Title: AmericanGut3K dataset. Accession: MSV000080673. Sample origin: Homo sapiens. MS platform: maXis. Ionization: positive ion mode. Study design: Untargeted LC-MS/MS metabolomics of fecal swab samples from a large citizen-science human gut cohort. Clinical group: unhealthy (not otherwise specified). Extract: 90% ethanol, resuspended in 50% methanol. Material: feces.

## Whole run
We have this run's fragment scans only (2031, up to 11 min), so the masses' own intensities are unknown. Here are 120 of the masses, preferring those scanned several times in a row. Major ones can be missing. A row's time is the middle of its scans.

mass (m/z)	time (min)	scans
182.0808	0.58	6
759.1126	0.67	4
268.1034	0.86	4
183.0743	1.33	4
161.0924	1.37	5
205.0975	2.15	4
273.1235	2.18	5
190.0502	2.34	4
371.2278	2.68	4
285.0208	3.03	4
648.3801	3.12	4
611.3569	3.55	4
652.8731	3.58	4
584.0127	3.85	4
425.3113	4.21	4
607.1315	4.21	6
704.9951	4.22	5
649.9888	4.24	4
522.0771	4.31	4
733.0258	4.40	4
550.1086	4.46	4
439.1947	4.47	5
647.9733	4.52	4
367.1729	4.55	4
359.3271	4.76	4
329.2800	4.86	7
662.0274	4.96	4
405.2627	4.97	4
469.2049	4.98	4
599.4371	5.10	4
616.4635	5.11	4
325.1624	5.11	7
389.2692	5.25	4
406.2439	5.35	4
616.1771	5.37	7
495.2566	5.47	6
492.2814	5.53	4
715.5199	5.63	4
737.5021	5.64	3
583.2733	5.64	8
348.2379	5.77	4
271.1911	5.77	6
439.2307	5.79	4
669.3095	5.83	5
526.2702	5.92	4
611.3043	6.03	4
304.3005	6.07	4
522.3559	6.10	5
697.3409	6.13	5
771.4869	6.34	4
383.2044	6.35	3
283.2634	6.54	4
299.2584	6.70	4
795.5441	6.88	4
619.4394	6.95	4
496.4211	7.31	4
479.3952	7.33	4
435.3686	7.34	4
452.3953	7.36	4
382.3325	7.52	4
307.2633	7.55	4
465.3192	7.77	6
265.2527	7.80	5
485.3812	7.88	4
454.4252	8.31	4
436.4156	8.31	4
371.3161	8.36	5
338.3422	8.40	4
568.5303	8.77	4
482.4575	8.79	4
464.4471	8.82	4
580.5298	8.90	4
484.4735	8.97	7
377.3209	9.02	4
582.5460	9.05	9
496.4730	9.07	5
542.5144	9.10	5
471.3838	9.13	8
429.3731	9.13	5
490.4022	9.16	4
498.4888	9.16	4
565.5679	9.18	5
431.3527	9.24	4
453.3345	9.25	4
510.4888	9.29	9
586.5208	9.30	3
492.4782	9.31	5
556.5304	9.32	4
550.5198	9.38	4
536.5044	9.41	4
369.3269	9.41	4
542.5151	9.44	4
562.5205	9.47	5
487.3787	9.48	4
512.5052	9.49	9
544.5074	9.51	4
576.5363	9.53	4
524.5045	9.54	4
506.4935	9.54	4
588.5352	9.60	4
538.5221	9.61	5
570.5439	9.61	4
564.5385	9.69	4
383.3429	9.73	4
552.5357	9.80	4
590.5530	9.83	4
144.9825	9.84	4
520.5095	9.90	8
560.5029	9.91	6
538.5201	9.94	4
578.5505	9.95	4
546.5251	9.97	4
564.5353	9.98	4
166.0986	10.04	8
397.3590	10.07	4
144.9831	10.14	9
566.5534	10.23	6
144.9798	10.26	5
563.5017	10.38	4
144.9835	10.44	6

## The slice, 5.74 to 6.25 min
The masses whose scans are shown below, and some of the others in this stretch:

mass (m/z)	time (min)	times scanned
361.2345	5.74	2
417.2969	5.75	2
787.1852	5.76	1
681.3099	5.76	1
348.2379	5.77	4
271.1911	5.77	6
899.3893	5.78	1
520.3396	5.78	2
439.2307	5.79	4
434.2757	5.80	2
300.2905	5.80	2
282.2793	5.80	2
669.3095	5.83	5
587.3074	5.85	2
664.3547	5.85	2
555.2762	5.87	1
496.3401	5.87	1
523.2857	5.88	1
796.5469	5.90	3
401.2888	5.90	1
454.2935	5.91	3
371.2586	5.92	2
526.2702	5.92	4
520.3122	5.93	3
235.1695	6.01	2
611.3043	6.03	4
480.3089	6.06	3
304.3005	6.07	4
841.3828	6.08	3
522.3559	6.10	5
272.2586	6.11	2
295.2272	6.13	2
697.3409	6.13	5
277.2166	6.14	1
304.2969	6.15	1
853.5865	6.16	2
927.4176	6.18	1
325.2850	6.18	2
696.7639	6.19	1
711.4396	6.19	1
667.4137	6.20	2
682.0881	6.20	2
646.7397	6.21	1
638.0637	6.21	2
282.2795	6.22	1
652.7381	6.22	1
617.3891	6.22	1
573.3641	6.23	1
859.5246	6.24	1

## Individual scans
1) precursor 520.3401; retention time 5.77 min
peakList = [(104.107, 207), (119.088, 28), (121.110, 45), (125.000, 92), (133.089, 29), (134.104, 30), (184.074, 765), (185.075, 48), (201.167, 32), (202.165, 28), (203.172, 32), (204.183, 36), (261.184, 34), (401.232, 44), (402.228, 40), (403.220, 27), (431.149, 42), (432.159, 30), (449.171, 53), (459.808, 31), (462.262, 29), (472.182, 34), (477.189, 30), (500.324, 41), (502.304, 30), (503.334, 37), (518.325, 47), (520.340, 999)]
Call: LPC 18:2, C26H50NO7P, [M+H]+; lysophosphatidylcholine by its class-specific fragments.
Peaks:
  520.340 C26H51NO7P+ precursor
  184.074 C5H15NO4P+
  125.000 C2H6O4P+
  104.107 C5H14NO+

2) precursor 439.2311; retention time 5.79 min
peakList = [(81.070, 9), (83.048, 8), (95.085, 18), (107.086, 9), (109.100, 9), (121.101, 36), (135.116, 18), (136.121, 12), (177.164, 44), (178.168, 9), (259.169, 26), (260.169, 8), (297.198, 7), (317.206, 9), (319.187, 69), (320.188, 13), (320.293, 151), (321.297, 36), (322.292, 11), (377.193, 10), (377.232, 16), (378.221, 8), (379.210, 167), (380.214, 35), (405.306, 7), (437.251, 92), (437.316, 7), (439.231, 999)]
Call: C21H36NaO8+; most likely C21H36O8 as [M+Na]+. No structure assigned.

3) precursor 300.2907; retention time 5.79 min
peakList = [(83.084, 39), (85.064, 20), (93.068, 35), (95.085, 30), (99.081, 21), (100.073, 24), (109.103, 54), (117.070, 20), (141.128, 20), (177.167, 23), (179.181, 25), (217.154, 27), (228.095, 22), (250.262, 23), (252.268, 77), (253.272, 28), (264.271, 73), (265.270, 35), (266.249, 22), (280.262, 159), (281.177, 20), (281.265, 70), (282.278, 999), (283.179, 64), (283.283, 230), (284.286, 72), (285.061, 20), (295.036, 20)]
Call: Composition C18H38NO2+; not identified further. A better scan would help confirm this.

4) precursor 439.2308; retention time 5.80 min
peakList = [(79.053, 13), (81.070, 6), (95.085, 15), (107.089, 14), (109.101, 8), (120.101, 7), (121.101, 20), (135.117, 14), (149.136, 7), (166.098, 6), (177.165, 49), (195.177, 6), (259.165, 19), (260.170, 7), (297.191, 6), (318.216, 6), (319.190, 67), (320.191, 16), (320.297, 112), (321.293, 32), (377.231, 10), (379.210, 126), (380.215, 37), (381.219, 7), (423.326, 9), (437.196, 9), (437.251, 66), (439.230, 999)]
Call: Ion formula probably C21H36NaO8+. A better scan would help confirm this.
Peaks:
  439.230 C21H36NaO8+ precursor
  379.210 C19H32NaO6+ loss of C2H4O2
  377.231 C20H34NaO5+ loss of CH2O3
  319.190 C19H27O4+
  297.191 C13H29O7+
  177.165 C13H21+
  135.117 C10H15+
  121.101 C9H13+
  109.101 C8H13+
  95.085 C7H11+
  81.070 C6H9+

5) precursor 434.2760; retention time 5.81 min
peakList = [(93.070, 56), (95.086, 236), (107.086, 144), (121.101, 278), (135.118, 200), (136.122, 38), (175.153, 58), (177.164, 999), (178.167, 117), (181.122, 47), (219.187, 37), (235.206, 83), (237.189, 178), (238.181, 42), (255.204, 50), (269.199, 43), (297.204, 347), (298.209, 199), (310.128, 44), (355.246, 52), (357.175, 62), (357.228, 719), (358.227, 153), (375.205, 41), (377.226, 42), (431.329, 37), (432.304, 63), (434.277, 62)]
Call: Elutes with scan 2, and the two masses fit one molecule, C21H36O8, as [M+Na]+ there and [M+NH4]+ here. So this ion is probably C21H40NO8+.
Peaks:
  434.277 C21H40NO8+ precursor
  357.228 C19H33O6+ loss of C2H7NO2
  238.181 C14H24NO2+
  235.206 C16H27O+
  181.122 C11H17O2+
  177.164 C13H21+
  135.118 C10H15+
  121.101 C9H13+
  107.086 C8H11+
  95.086 C7H11+
  93.070 C7H9+
Candidates for C21H36O8 [M+NH4]+, with the chance of each:
  0.07 [7-acetyloxy-4,4-bis(3-acetyloxypropyl)heptyl] acetate, CC(=O)OCCCC(CCCOC(C)=O)(CCCOC(C)=O)CCCOC(C)=O
  0.05 [(2S,3S,4R)-2,3,4-triacetyloxytridecyl] acetate, CCCCCCCCCC(OC(C)=O)C(OC(C)=O)C(COC(C)=O)OC(C)=O
  0.88 other

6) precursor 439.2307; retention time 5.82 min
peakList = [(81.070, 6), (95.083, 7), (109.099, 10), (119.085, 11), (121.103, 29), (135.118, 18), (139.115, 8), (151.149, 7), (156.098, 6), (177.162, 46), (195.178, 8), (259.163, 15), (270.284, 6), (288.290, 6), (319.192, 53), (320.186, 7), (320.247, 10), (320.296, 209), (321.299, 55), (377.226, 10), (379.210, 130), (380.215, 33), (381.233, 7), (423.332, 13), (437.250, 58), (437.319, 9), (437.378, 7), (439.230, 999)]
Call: C21H36NaO8+; most likely C21H36O8 as [M+Na]+. No structure assigned.

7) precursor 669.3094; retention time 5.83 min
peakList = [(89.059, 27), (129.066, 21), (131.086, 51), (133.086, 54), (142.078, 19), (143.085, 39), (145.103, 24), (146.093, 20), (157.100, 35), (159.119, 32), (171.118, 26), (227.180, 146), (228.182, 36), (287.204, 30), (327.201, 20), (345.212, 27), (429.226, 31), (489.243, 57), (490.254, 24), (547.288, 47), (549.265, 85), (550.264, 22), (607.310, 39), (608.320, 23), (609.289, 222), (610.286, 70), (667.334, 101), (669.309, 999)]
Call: Ion formula probably C31H50NaO14+. A better scan would help confirm this.
Peaks:
  669.309 C31H50NaO14+ precursor
  609.289 C29H46NaO12+ loss of C2H4O2
  608.320 C30H49NaO11+•
  607.310 C30H48NaO11+ loss of CH2O3
  547.288 C28H44NaO9+
  490.254 C25H39NaO8+•
  429.226 C23H34NaO6+
  327.201 C14H31O8+
  227.180 C17H23+
  171.118 C13H15+
  131.086 C10H11+
  89.059 C4H9O2+

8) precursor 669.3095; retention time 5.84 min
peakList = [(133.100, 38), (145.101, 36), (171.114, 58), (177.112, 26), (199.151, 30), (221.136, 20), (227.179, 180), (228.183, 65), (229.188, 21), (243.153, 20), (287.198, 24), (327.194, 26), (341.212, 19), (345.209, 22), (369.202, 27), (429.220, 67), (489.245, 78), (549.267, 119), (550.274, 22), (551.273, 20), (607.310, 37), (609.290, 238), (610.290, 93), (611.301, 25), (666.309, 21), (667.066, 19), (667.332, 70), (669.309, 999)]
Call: Ion formula probably C31H50NaO14+.
Peaks:
  669.309 C31H50NaO14+ precursor
  609.290 C29H46NaO12+ loss of C2H4O2
  607.310 C30H48NaO11+ loss of CH2O3
  549.267 C27H42NaO10+
  341.212 C22H29O3+
  327.194 C19H28NaO3+
  287.198 C17H28NaO2+
  227.179 C17H23+
  145.101 C11H13+

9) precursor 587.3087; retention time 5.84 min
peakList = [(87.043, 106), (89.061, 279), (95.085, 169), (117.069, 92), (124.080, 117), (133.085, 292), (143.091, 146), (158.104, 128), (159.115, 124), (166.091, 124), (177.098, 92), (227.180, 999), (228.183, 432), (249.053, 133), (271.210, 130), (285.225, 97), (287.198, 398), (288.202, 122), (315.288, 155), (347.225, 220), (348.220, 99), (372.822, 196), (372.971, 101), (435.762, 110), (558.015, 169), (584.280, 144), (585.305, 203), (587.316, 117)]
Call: Ion formula probably C29H47O12+. A better scan would help confirm this.

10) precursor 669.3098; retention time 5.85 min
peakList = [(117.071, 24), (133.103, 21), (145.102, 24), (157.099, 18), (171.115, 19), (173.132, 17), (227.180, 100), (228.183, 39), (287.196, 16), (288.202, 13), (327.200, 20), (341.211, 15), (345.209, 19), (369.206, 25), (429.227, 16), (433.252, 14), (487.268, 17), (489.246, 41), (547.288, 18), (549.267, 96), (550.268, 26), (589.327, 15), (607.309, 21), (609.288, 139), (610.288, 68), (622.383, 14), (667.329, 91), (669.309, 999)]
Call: Ion formula probably C31H50NaO14+.
Peaks:
  669.309 C31H50NaO14+ precursor
  609.288 C29H46NaO12+ loss of C2H4O2
  607.309 C30H48NaO11+ loss of CH2O3
  549.267 C27H42NaO10+
  547.288 C28H44NaO9+
  489.246 C25H38NaO8+
  487.268 C26H40NaO7+
  429.227 C23H34NaO6+
  227.180 C17H23+
  145.102 C11H13+
  117.071 C9H9+

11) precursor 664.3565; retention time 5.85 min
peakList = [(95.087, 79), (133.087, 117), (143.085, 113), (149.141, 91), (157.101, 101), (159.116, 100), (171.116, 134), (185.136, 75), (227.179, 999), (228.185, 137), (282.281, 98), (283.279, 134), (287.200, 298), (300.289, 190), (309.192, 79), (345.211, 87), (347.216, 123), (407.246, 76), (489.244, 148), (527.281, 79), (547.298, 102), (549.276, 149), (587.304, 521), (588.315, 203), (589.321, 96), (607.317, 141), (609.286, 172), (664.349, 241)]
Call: Ion formula probably C31H54NO14+. This ion alone may not settle the call.
Peaks:
  664.349 C31H54NO14+ precursor
  588.315 C29H48O12+•
  547.298 C23H47O14+
  309.192 C14H29O7+
  300.289 C18H38NO2+
  227.179 C17H23+
  171.116 C13H15+
  157.101 C12H13+
  143.085 C11H11+

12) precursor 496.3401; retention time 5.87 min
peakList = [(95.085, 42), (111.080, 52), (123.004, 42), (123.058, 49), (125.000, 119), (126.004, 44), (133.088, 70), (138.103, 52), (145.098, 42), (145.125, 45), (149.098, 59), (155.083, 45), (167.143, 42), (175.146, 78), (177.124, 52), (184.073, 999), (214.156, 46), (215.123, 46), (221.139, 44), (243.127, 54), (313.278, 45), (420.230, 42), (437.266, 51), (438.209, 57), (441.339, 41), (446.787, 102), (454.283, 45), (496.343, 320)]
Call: Composition C24H51NO7P+; not identified further. Likely class: Glycerophospholipids.
Peaks:
  496.343 C24H51NO7P+ precursor
  437.266 C21H42O7P+ loss of C3H9N
  184.073 C5H15NO4P+
  167.143 C11H19O+
  155.083 C5H16O3P+
  125.000 C2H6O4P+
  111.080 C7H11O+
  95.085 C7H11+

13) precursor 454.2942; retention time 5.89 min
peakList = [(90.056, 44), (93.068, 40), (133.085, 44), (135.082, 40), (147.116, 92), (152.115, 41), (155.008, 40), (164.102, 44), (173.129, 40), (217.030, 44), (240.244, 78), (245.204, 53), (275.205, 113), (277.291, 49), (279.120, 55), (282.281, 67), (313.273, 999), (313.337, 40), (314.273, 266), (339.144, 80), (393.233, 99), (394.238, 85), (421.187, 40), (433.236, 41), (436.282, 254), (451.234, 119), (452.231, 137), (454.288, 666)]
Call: Level 3: LPE 16:0 | C21H44NO7P | [M+H]+.
Peaks:
  454.288 C21H45NO7P+ precursor
  436.282 C21H43NO6P+ loss of H2O
  282.281 C18H36NO+
  147.116 C11H15+

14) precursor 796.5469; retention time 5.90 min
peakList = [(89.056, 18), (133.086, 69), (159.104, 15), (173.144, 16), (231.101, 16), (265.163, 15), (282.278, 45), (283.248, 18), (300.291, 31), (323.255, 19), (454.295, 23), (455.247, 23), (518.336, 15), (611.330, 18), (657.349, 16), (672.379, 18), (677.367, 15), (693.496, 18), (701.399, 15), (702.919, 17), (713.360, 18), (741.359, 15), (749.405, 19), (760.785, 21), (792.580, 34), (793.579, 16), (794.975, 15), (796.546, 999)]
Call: Ion formula probably C42H80NNaO9P+. This ion alone may not settle the call.

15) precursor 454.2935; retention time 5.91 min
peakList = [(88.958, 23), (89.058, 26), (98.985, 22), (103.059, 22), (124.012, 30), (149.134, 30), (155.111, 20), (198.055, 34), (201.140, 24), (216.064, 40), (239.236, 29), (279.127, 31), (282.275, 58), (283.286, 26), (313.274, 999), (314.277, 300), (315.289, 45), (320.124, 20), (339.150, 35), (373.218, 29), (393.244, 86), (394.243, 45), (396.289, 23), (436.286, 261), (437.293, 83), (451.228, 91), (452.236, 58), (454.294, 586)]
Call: lysophosphatidylethanolamine; LPE 16:0; C21H44NO7P; [M+H]+.
Peaks:
  454.294 C21H45NO7P+ precursor
  315.289 C19H39O3+
  313.274 C19H37O3+
  216.064 C5H15NO6P+

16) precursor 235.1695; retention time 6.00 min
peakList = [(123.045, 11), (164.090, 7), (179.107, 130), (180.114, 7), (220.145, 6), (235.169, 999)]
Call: 3,5-Ditert-butyl-4-hydroxybenzaldehyde, CC(C)(C)c1cc(C=O)cc(C(C)(C)C)c1O; C15H22O2, [M+H]+. No standard was run.
Peaks:
  235.169 C15H23O2+ precursor
  179.107 C11H15O2+ (*c1cc(C=O)cc(C(C)(C)C)c1O)
  123.045 C7H7O2+
Candidates for C15H22O2 [M+H]+, with the chance of each:
  0.91 3,5-Ditert-butyl-4-hydroxybenzaldehyde, CC(C)(C)c1cc(C=O)cc(C(C)(C)C)c1O
  0.05 3,5-Di-tert-butylsalicylaldehyde, CC(C)(C)c1cc(C=O)c(O)c(C(C)(C)C)c1
  0.04 other

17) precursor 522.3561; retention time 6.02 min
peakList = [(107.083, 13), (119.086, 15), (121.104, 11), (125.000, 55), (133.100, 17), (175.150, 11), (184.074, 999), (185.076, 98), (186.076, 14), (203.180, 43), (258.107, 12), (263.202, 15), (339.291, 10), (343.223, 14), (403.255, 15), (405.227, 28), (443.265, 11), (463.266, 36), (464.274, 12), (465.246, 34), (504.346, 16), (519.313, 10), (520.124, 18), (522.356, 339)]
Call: Composition C26H53NO7P+; not identified further. Likely class: Glycerophospholipids.
Peaks:
  522.356 C26H53NO7P+ precursor
  203.180 C15H23+
  184.074 C5H15NO4P+
  125.000 C2H6O4P+

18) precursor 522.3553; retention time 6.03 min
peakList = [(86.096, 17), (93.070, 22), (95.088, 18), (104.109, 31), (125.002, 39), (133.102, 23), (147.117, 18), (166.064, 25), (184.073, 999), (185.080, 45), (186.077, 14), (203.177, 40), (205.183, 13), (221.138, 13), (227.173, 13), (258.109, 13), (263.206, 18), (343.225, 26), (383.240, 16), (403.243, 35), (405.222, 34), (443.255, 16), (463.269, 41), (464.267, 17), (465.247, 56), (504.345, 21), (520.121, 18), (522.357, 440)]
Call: Composition C26H53NO7P+; not identified further. Likely class: Glycerophospholipids.
Peaks:
  522.357 C26H53NO7P+ precursor
  184.073 C5H15NO4P+

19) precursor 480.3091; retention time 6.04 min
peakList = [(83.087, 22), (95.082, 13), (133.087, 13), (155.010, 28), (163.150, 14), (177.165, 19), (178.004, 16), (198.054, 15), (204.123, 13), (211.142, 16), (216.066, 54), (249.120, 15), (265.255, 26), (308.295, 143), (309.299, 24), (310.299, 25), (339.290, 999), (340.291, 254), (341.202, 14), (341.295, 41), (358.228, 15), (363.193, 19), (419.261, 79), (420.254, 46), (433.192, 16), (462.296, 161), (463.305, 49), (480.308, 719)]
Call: Fragments are those of a lysophosphatidylethanolamine. Mass fits LPE 18:1, C23H46NO7P, as [M+H]+. The chain is known only by its carbons and double bonds.
Peaks:
  480.308 C23H47NO7P+ precursor
  339.290 C21H39O3+
  308.295 C20H38NO+

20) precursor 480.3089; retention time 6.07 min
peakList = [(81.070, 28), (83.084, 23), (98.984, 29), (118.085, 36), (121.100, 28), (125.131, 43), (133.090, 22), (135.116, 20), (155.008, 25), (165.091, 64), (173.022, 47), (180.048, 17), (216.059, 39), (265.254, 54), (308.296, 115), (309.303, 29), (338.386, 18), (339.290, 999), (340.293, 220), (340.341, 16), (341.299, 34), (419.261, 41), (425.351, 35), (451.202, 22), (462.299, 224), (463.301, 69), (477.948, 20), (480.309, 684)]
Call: Level 3: LPE 18:1 | C23H46NO7P | [M+H]+.
Peaks:
  480.309 C23H47NO7P+ precursor
  462.299 C23H45NO6P+ loss of H2O
  339.290 C21H39O3+
  308.296 C20H38NO+
  265.254 C18H33O+
  165.091 C10H13O2+

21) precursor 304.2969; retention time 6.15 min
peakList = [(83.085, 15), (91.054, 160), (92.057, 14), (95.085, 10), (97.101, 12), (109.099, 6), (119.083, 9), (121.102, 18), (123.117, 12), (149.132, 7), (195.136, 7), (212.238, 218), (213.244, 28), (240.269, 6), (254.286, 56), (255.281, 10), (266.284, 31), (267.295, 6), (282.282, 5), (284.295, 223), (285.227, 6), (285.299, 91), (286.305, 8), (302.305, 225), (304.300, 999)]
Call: By mass alone: 97.101 C7H13+, 91.054 C7H7+, 83.085 C6H11+. Often a marker: 91.054 (benzyl or tropylium); isomers are possible.

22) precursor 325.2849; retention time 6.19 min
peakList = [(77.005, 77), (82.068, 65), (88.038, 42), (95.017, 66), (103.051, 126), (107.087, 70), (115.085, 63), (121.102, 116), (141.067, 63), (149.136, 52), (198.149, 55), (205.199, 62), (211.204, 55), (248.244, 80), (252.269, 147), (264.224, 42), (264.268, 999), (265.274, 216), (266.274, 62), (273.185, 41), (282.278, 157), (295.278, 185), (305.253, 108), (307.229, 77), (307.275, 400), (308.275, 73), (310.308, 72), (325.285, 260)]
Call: C19H37N2O2+; most likely C19H36N2O2 as [M+H]+. No structure assigned.
Peaks:
  325.285 C19H37N2O2+ precursor
  307.275 C19H35N2O+ loss of H2O
  264.268 C18H34N+ loss of CH3NO2
  252.269 C17H34N+ loss of C2H3NO2
  198.149 C11H20NO2+
  141.067 C6H9N2O2+
  121.102 C9H13+
  103.051 C3H7N2O2+

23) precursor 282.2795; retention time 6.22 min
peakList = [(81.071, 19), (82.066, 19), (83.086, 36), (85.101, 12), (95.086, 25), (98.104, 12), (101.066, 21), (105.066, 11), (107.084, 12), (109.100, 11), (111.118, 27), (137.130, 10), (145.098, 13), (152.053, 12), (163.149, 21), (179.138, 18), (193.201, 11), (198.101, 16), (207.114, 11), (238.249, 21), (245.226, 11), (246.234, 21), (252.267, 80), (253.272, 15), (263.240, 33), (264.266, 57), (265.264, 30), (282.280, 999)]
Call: Composition C18H36NO+; not identified further.

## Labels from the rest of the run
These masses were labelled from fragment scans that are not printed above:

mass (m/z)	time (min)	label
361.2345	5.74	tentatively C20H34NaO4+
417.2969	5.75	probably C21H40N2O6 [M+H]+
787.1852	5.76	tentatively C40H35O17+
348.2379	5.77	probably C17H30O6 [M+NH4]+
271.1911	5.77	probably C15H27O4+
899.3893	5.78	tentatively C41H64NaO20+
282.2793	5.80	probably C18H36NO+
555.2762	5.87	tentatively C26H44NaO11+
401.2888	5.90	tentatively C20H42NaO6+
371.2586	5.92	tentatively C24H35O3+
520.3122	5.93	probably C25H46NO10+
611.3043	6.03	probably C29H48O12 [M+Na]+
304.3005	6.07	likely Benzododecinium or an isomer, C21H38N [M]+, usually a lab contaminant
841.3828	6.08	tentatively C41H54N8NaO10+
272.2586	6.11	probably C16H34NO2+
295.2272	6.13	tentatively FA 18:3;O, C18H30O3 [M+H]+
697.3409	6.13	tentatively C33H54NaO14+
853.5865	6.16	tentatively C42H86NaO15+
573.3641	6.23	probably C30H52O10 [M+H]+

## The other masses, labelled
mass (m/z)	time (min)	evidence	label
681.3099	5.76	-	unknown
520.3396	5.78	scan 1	LPC 18:2, C26H50NO7P [M+H]+
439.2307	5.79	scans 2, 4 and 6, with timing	probably [M+Na]+ of the molecule that gives 434.2757 (C21H36O8)
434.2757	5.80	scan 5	probably C21H36O8 [M+NH4]+
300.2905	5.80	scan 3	probably C18H38NO2+
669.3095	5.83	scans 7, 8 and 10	tentatively C31H50NaO14+
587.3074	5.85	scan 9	tentatively C29H47O12+
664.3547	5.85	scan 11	tentatively C31H54NO14+
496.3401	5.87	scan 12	C24H51NO7P+
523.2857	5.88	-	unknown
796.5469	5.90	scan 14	tentatively C42H80NNaO9P+
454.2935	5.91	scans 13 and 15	LPE 16:0, C21H44NO7P [M+H]+
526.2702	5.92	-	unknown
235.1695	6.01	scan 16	3,5-Ditert-butyl-4-hydroxybenzaldehyde, C15H22O2 [M+H]+, usually a lab contaminant
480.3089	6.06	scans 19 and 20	LPE 18:1, C23H46NO7P [M+H]+
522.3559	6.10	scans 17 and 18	C26H53NO7P+
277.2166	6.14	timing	probably [M+H-H2O]+ of the molecule that gives 295.2272 (tentatively FA 18:3;O)
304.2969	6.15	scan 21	unknown
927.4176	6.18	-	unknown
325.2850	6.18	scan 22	probably C19H36N2O2 [M+H]+
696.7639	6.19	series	likely a PEG-type polymer or detergent, one of a series with steps of C2H4O
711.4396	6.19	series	likely a PEG-type polymer or detergent, one of a series with steps of C2H4O
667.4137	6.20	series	likely a PEG-type polymer or detergent, one of a series with steps of C2H4O
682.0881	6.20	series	likely a PEG-type polymer or detergent, one of a series with steps of C2H4O
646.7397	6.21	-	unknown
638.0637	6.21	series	likely a PEG-type polymer or detergent, one of a series with steps of C2H4O
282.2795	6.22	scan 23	probably C18H36NO+
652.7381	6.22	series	likely a PEG-type polymer or detergent, one of a series with steps of C2H4O
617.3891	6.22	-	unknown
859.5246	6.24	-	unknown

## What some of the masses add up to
- At 5.80 min, 2 masses probably come from one molecule, C21H36O8: 434.2757 [M+NH4]+ and 439.2307 [M+Na]+.
- At 6.13 min, 2 masses probably come from one molecule, tentatively FA 18:3;O (C18H30O3): 295.2272 [M+H]+ and 277.2166 [M+H-H2O]+.